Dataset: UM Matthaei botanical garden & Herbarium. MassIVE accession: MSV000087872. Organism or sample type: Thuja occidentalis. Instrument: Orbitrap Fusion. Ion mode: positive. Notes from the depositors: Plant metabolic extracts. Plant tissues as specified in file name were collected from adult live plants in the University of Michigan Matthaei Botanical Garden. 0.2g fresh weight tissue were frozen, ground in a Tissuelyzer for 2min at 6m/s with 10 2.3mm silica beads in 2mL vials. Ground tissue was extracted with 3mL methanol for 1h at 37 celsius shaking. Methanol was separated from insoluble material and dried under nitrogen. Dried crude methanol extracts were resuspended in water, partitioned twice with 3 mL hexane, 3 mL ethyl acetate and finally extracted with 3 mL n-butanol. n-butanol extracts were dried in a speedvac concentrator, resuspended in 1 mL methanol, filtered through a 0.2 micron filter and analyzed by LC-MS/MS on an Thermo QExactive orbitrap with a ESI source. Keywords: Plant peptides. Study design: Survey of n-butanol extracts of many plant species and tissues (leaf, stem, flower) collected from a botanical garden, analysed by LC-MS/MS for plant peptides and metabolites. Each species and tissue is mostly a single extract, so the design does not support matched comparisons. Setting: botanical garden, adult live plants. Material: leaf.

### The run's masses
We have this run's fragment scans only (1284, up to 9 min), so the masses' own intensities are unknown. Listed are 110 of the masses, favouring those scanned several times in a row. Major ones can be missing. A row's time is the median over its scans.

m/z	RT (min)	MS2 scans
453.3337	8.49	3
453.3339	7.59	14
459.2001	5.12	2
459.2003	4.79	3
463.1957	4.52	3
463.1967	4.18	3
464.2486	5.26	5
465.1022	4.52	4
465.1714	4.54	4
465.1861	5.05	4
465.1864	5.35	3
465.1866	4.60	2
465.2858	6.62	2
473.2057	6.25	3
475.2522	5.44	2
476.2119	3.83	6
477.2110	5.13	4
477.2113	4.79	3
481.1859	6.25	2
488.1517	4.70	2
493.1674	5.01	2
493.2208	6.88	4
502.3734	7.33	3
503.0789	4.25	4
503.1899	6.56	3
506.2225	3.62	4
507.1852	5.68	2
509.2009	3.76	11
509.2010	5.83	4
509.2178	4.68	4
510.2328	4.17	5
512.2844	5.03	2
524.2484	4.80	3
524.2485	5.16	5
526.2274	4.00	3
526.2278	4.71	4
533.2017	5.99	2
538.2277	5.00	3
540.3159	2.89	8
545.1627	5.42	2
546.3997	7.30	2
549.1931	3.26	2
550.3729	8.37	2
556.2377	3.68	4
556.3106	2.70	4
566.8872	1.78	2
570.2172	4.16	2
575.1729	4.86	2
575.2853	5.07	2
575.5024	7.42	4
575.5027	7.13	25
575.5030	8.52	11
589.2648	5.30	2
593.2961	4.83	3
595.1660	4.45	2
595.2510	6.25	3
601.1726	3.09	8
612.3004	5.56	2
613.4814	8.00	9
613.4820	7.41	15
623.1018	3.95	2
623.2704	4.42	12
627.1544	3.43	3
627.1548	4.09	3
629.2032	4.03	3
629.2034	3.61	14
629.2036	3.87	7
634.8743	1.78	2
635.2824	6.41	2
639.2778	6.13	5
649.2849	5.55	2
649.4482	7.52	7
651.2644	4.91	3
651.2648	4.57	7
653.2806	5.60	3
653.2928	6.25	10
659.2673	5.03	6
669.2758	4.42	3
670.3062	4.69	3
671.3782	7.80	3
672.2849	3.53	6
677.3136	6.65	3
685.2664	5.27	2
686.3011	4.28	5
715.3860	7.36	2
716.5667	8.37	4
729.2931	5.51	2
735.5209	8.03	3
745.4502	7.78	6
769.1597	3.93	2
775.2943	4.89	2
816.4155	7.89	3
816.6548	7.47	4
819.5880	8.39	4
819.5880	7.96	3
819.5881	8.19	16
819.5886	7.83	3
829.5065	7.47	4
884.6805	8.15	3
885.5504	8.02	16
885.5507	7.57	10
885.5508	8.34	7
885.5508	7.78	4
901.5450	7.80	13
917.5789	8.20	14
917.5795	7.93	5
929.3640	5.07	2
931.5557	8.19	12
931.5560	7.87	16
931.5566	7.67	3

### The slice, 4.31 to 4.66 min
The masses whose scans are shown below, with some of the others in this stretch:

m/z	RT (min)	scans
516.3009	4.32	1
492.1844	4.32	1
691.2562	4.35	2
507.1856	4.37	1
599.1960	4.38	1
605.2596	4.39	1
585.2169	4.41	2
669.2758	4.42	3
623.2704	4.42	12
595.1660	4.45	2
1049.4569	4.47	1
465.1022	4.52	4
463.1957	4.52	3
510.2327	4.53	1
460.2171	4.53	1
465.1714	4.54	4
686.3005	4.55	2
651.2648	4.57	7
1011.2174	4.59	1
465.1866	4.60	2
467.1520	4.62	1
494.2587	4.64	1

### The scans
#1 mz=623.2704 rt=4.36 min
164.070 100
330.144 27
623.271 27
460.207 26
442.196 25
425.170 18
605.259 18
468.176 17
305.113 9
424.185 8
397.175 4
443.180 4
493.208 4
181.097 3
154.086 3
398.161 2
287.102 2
Tentative composition C32H39N4O9+. Confidence 0.51.
Fragment ions: 164.070 = C9H10NO2+; 305.113 = C15H17N2O5+; 330.144 = C17H20N3O4+; 397.175 = C22H25N2O5+; 425.170 = C23H25N2O6+; 442.196 = C23H28N3O6+; 460.207 = C23H30N3O7+; 468.176 = C24H26N3O7+; 605.259 = C32H37N4O8+ (loss of H2O); 623.271 = C32H39N4O9+ (precursor)

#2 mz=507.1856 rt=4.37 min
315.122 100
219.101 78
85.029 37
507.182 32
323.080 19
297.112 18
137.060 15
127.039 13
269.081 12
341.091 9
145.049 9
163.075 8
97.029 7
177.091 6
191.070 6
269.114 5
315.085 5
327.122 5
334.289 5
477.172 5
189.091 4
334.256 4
The ion is C25H31O11+. Confidence 1.00. Likely class: 2-arylbenzofuran flavonoids.
Fragment ions: 85.029 = C4H5O2+; 97.029 = C5H5O2+; 127.039 = C6H7O3+; 137.060 = C8H9O2+; 145.049 = C6H9O4+; 163.075 = C10H11O2+; 177.091 = C11H13O2+; 191.070 = C11H11O3+; 219.101 = C13H15O3+; 269.081 = C16H13O4+; 297.112 = C18H17O4+; 315.085 = C17H15O6+; 315.122 = C18H19O5+; 327.122 = C19H19O5+; 507.182 = C25H31O11+ (precursor)

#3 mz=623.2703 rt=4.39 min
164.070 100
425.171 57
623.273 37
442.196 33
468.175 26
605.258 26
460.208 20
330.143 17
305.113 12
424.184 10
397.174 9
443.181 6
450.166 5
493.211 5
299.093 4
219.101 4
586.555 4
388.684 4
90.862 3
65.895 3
Tentative composition C32H39N4O9+. Confidence 0.51.
Fragment ions: 164.070 = C9H10NO2+; 305.113 = C15H17N2O5+; 330.143 = C14H22N2O7+•; 397.174 = C22H25N2O5+; 424.184 = C20H28N2O8+•; 425.171 = C23H25N2O6+; 442.196 = C23H28N3O6+; 443.181 = C23H27N2O7+; 450.166 = C24H24N3O6+; 460.208 = C23H30N3O7+; 468.175 = C24H26N3O7+; 623.273 = C32H39N4O9+ (precursor)

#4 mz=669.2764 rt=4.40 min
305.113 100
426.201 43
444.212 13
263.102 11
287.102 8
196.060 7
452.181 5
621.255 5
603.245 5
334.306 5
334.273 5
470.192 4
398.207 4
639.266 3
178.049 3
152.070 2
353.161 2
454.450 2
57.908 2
The ion is C32H45O15+. This ion alone may not settle the call. Some main peaks are unassigned, so the spectrum may be mixed.

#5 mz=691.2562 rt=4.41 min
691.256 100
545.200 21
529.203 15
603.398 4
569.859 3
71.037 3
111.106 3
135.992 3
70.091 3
The ion is C32H44NaO15+. Confidence 0.93.
Fragment ions: 529.203 = C26H34NaO10+; 545.200 = C26H34NaO11+; 691.256 = C32H44NaO15+ (precursor)

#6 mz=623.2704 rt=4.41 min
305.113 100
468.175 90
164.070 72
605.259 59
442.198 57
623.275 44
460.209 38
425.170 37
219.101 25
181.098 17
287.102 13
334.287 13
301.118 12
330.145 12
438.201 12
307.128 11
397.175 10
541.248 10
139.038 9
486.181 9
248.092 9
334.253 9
Ion C32H39N4O9+, likely [M+H]+ of C32H38N4O9; structure open. Confidence 0.73.
Fragment ions: 139.038 = C7H7O3+; 164.070 = C9H10NO2+; 181.098 = C9H13N2O2+; 248.092 = C13H14NO4+; 287.102 = C15H15N2O4+; 301.118 = C16H17N2O4+; 305.113 = C15H17N2O5+; 307.128 = C15H19N2O5+; 330.145 = C17H20N3O4+; 334.253 = C24H32N+; 397.175 = C22H25N2O5+; 425.170 = C23H25N2O6+; 438.201 = C24H28N3O5+; 442.198 = C23H28N3O6+; 460.209 = C23H30N3O7+; 468.175 = C24H26N3O7+; 605.259 = C32H37N4O8+ (loss of H2O); 623.275 = C32H39N4O9+ (precursor)

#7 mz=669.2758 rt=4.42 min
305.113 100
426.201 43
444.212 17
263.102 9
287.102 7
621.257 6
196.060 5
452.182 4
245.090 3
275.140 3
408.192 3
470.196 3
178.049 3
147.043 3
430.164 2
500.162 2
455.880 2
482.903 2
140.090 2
The ion is C32H45O15+. This ion alone may not settle the call. Some main peaks are unassigned, so the spectrum may be mixed.

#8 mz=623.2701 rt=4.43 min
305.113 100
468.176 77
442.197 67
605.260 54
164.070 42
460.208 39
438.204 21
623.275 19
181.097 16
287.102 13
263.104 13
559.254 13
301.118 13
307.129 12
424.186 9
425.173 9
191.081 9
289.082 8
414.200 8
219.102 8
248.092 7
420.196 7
Ion C32H39N4O9+, likely [M+H]+ of C32H38N4O9; structure open. This scan alone may not settle the call. Confidence 0.70.
Fragment ions: 164.070 = C9H10NO2+; 181.097 = C9H13N2O2+; 191.081 = C10H11N2O2+; 219.102 = C13H15O3+; 248.092 = C13H14NO4+; 263.104 = C13H15N2O4+; 287.102 = C15H15N2O4+; 289.082 = C14H13N2O5+; 301.118 = C16H17N2O4+; 305.113 = C15H17N2O5+; 307.129 = C15H19N2O5+; 420.196 = C29H26NO2+; 424.186 = C23H26N3O5+; 438.204 = C24H28N3O5+; 442.197 = C23H28N3O6+; 460.208 = C23H30N3O7+; 468.176 = C24H26N3O7+; 559.254 = C31H35N4O6+ (loss of CH2O2 + H2O); 605.260 = C32H37N4O8+ (loss of H2O); 623.275 = C32H39N4O9+ (precursor)

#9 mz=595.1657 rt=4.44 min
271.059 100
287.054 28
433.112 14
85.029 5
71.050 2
The ion is C27H31O15+. Confidence 1.00.
Fragment ions: 85.029 = C4H5O2+; 271.059 = C15H11O5+; 287.054 = C15H11O6+; 433.112 = C21H21O10+

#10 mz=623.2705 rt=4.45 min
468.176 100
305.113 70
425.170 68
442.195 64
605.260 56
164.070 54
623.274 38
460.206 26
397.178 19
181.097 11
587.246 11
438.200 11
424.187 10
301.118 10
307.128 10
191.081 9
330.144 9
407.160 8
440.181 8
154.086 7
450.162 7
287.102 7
Ion C32H39N4O9+, likely [M+H]+ of C32H38N4O9; structure open. Confidence 0.75.
Fragment ions: 154.086 = C8H12NO2+; 164.070 = C9H10NO2+; 181.097 = C9H13N2O2+; 191.081 = C10H11N2O2+; 287.102 = C15H15N2O4+; 301.118 = C16H17N2O4+; 305.113 = C15H17N2O5+; 307.128 = C15H19N2O5+; 330.144 = C17H20N3O4+; 397.178 = C22H25N2O5+; 407.160 = C23H23N2O5+; 424.187 = C23H26N3O5+; 425.170 = C23H25N2O6+; 438.200 = C21H30N2O8+•; 440.181 = C23H26N3O6+; 442.195 = C20H30N2O9+•; 460.206 = C23H30N3O7+; 468.176 = C24H26N3O7+; 605.260 = C32H37N4O8+ (loss of H2O); 623.274 = C32H39N4O9+ (precursor)

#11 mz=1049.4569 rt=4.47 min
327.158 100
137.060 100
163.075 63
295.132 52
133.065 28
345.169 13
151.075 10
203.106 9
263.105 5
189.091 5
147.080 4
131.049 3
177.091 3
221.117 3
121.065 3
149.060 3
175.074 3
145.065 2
Tentative composition C52H73O22+. Confidence 0.89.
Fragment ions: 133.065 = C9H9O+; 137.060 = C8H9O2+; 151.075 = C9H11O2+; 163.075 = C10H11O2+; 189.091 = C12H13O2+; 203.106 = C13H15O2+; 295.132 = C19H19O3+; 327.158 = C20H23O4+; 345.169 = C20H25O5+

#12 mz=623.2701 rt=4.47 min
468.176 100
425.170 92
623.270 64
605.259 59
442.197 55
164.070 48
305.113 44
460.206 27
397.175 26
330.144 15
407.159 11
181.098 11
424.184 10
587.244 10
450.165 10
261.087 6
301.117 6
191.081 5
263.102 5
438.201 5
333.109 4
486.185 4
Ion C32H39N4O9+, likely [M+H]+ of C32H38N4O9; structure open. Confidence 0.74.
Fragment ions: 164.070 = C9H10NO2+; 181.098 = C9H13N2O2+; 191.081 = C10H11N2O2+; 261.087 = C13H13N2O4+; 263.102 = C13H15N2O4+; 305.113 = C15H17N2O5+; 330.144 = C17H20N3O4+; 333.109 = C16H17N2O6+; 397.175 = C22H25N2O5+; 407.159 = C23H23N2O5+; 424.184 = C20H28N2O8+•; 425.170 = C23H25N2O6+; 438.201 = C24H28N3O5+; 442.197 = C23H28N3O6+; 450.165 = C24H24N3O6+; 460.206 = C23H30N3O7+; 468.176 = C24H26N3O7+; 605.259 = C32H37N4O8+ (loss of H2O); 623.270 = C32H39N4O9+ (precursor)

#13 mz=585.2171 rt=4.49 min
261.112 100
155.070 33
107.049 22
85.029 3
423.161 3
Ion C27H37O14+, likely [M+H]+ of C27H36O14; structure open. Confidence 0.91.
Fragment ions: 107.049 = C7H7O+; 155.070 = C8H11O3+; 261.112 = C15H17O4+

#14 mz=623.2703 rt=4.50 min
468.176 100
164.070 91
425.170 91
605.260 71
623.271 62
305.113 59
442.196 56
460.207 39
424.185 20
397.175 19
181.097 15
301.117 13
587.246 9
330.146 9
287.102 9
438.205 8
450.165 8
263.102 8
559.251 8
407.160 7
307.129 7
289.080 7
Ion C32H39N4O9+, likely [M+H]+ of C32H38N4O9; structure open. Confidence 0.75.
Fragment ions: 164.070 = C9H10NO2+; 181.097 = C9H13N2O2+; 263.102 = C13H15N2O4+; 287.102 = C15H15N2O4+; 301.117 = C16H17N2O4+; 305.113 = C15H17N2O5+; 307.129 = C15H19N2O5+; 330.146 = C17H20N3O4+; 397.175 = C22H25N2O5+; 407.160 = C23H23N2O5+; 424.185 = C23H26N3O5+; 425.170 = C23H25N2O6+; 442.196 = C23H28N3O6+; 450.165 = C24H24N3O6+; 460.207 = C23H30N3O7+; 468.176 = C24H26N3O7+; 605.260 = C32H37N4O8+ (loss of H2O); 623.271 = C32H39N4O9+ (precursor)

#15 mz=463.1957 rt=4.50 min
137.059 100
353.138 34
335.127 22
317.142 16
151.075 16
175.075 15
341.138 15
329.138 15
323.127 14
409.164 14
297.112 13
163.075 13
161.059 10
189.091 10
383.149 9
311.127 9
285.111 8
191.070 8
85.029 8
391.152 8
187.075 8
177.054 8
Tentative composition C24H31O9+. Confidence 0.81.
Fragment ions: 85.029 = C4H5O2+; 137.059 = C8H9O2+; 151.075 = C9H11O2+; 161.059 = C10H9O2+; 163.075 = C10H11O2+; 175.075 = C11H11O2+; 177.054 = C10H9O3+; 187.075 = C12H11O2+; 189.091 = C12H13O2+; 191.070 = C11H11O3+; 285.111 = C17H17O4+; 297.112 = C18H17O4+; 311.127 = C19H19O4+; 329.138 = C19H21O5+; 335.127 = C21H19O4+; 341.138 = C20H21O5+; 353.138 = C21H21O5+; 383.149 = C22H23O6+; 409.164 = C24H25O6+ (loss of 3 H2O)

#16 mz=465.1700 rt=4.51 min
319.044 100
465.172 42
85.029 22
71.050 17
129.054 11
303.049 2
Fragments with one fitting formula: 85.029 C4H5O2+, 71.050 C4H7O+. Formula candidates: C18H29N2O12+, score 0.31.

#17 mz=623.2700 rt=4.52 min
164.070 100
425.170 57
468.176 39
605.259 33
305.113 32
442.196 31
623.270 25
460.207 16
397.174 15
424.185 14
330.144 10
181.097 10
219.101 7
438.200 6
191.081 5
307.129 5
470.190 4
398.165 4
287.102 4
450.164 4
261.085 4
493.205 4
Ion C32H39N4O9+, likely [M+H]+ of C32H38N4O9; structure open. Confidence 0.74.
Fragment ions: 164.070 = C9H10NO2+; 181.097 = C9H13N2O2+; 191.081 = C10H11N2O2+; 219.101 = C13H15O3+; 287.102 = C15H15N2O4+; 305.113 = C15H17N2O5+; 307.129 = C15H19N2O5+; 330.144 = C17H20N3O4+; 397.174 = C22H25N2O5+; 424.185 = C23H26N3O5+; 425.170 = C23H25N2O6+; 442.196 = C23H28N3O6+; 460.207 = C23H30N3O7+; 468.176 = C24H26N3O7+; 605.259 = C32H37N4O8+ (loss of H2O); 623.270 = C32H39N4O9+ (precursor)

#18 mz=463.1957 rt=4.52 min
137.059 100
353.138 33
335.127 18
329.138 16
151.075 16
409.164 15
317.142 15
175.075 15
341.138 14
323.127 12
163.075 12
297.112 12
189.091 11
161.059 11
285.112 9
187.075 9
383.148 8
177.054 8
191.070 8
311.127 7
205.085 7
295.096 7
Tentative composition C24H31O9+. Confidence 0.81.
Fragment ions: 137.059 = C8H9O2+; 151.075 = C9H11O2+; 161.059 = C10H9O2+; 163.075 = C10H11O2+; 175.075 = C11H11O2+; 177.054 = C10H9O3+; 187.075 = C12H11O2+; 189.091 = C12H13O2+; 191.070 = C11H11O3+; 205.085 = C12H13O3+; 285.112 = C17H17O4+; 297.112 = C18H17O4+; 311.127 = C19H19O4+; 329.138 = C19H21O5+; 335.127 = C21H19O4+; 341.138 = C20H21O5+; 353.138 = C21H21O5+; 383.148 = C22H23O6+; 409.164 = C24H25O6+ (loss of 3 H2O)

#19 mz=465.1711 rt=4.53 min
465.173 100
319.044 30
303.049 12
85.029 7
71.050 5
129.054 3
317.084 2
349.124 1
Ion C21H30NaO10+, likely [M+Na]+ of C21H30O10; structure open. This scan alone may not settle the call. Confidence 0.76.
Fragment ions: 71.050 = C4H7O+; 85.029 = C4H5O2+; 129.054 = C6H9O3+; 303.049 = C13H12NaO7+; 317.084 = C11H18NaO9+; 319.044 = C13H12NaO8+; 465.173 = C21H30NaO10+ (precursor)

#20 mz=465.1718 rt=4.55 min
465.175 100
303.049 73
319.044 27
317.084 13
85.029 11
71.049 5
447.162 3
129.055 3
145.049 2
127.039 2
Ion C21H30NaO10+, likely [M+Na]+ of C21H30O10; structure open. This scan alone may not settle the call. Confidence 0.79.
Fragment ions: 71.049 = C4H7O+; 85.029 = C4H5O2+; 303.049 = C13H12NaO7+; 317.084 = C11H18NaO9+; 319.044 = C13H12NaO8+; 465.175 = C21H30NaO10+ (precursor)

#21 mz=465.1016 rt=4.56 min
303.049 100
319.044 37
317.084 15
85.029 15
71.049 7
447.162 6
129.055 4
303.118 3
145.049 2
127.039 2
The ion is C21H21O12+. Confidence 1.00. Likely class: Flavonoids.
Fragment ions: 71.049 = C4H7O+; 85.029 = C4H5O2+; 129.055 = C6H9O3+; 303.049 = C15H11O7+; 319.044 = C15H11O8+

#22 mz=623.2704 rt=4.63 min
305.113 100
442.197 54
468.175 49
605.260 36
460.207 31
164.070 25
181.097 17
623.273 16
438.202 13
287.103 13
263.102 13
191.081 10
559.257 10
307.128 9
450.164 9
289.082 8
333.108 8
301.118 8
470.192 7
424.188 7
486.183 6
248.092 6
Ion C32H39N4O9+, likely [M+H]+ of C32H38N4O9; structure open. Confidence 0.75.
Fragment ions: 164.070 = C9H10NO2+; 181.097 = C9H13N2O2+; 191.081 = C10H11N2O2+; 248.092 = C13H14NO4+; 263.102 = C13H15N2O4+; 287.103 = C15H15N2O4+; 289.082 = C14H13N2O5+; 301.118 = C16H17N2O4+; 305.113 = C15H17N2O5+; 307.128 = C15H19N2O5+; 333.108 = C16H17N2O6+; 424.188 = C23H26N3O5+; 438.202 = C24H28N3O5+; 442.197 = C23H28N3O6+; 460.207 = C23H30N3O7+; 468.175 = C24H26N3O7+; 470.192 = C24H28N3O7+; 559.257 = C31H35N4O6+ (loss of CH2O2 + H2O); 605.260 = C32H37N4O8+ (loss of H2O); 623.273 = C32H39N4O9+ (precursor)

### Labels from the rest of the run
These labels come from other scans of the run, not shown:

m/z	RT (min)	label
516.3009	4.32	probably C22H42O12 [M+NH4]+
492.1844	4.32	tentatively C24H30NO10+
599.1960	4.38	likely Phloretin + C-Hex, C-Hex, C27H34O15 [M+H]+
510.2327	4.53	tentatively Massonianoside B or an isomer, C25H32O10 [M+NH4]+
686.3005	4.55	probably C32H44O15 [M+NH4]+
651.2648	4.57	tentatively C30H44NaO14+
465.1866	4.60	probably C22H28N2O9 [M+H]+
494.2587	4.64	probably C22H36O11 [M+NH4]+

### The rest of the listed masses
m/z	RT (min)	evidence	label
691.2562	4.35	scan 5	C32H44NaO15+
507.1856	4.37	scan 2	C25H31O11+
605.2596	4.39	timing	probably [M+H-H2O]+ of the molecule that gives 623.2704 (C32H38N4O9)
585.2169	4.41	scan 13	probably C27H36O14 [M+H]+
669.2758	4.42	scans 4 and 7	probably C32H45O15+ (the spectrum may be mixed)
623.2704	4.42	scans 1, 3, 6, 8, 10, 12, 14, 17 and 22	probably C32H38N4O9 [M+H]+
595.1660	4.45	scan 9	C27H31O15+
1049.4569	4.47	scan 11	tentatively C52H73O22+
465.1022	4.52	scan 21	C21H21O12+
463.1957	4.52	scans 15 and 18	tentatively C24H31O9+
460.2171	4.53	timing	probably [M+NH4]+ of the molecule that gives 465.1714 (C21H30O10)
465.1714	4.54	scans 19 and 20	probably C21H30O10 [M+Na]+
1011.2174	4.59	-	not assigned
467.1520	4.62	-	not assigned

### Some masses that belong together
- At 4.42 min, 2 masses probably come from one molecule, C32H38N4O9: 623.2704 [M+H]+ and 605.2596 [M+H-H2O]+.
- At 4.54 min, 2 masses probably come from one molecule, C21H30O10: 465.1714 [M+Na]+ and 460.2171 [M+NH4]+.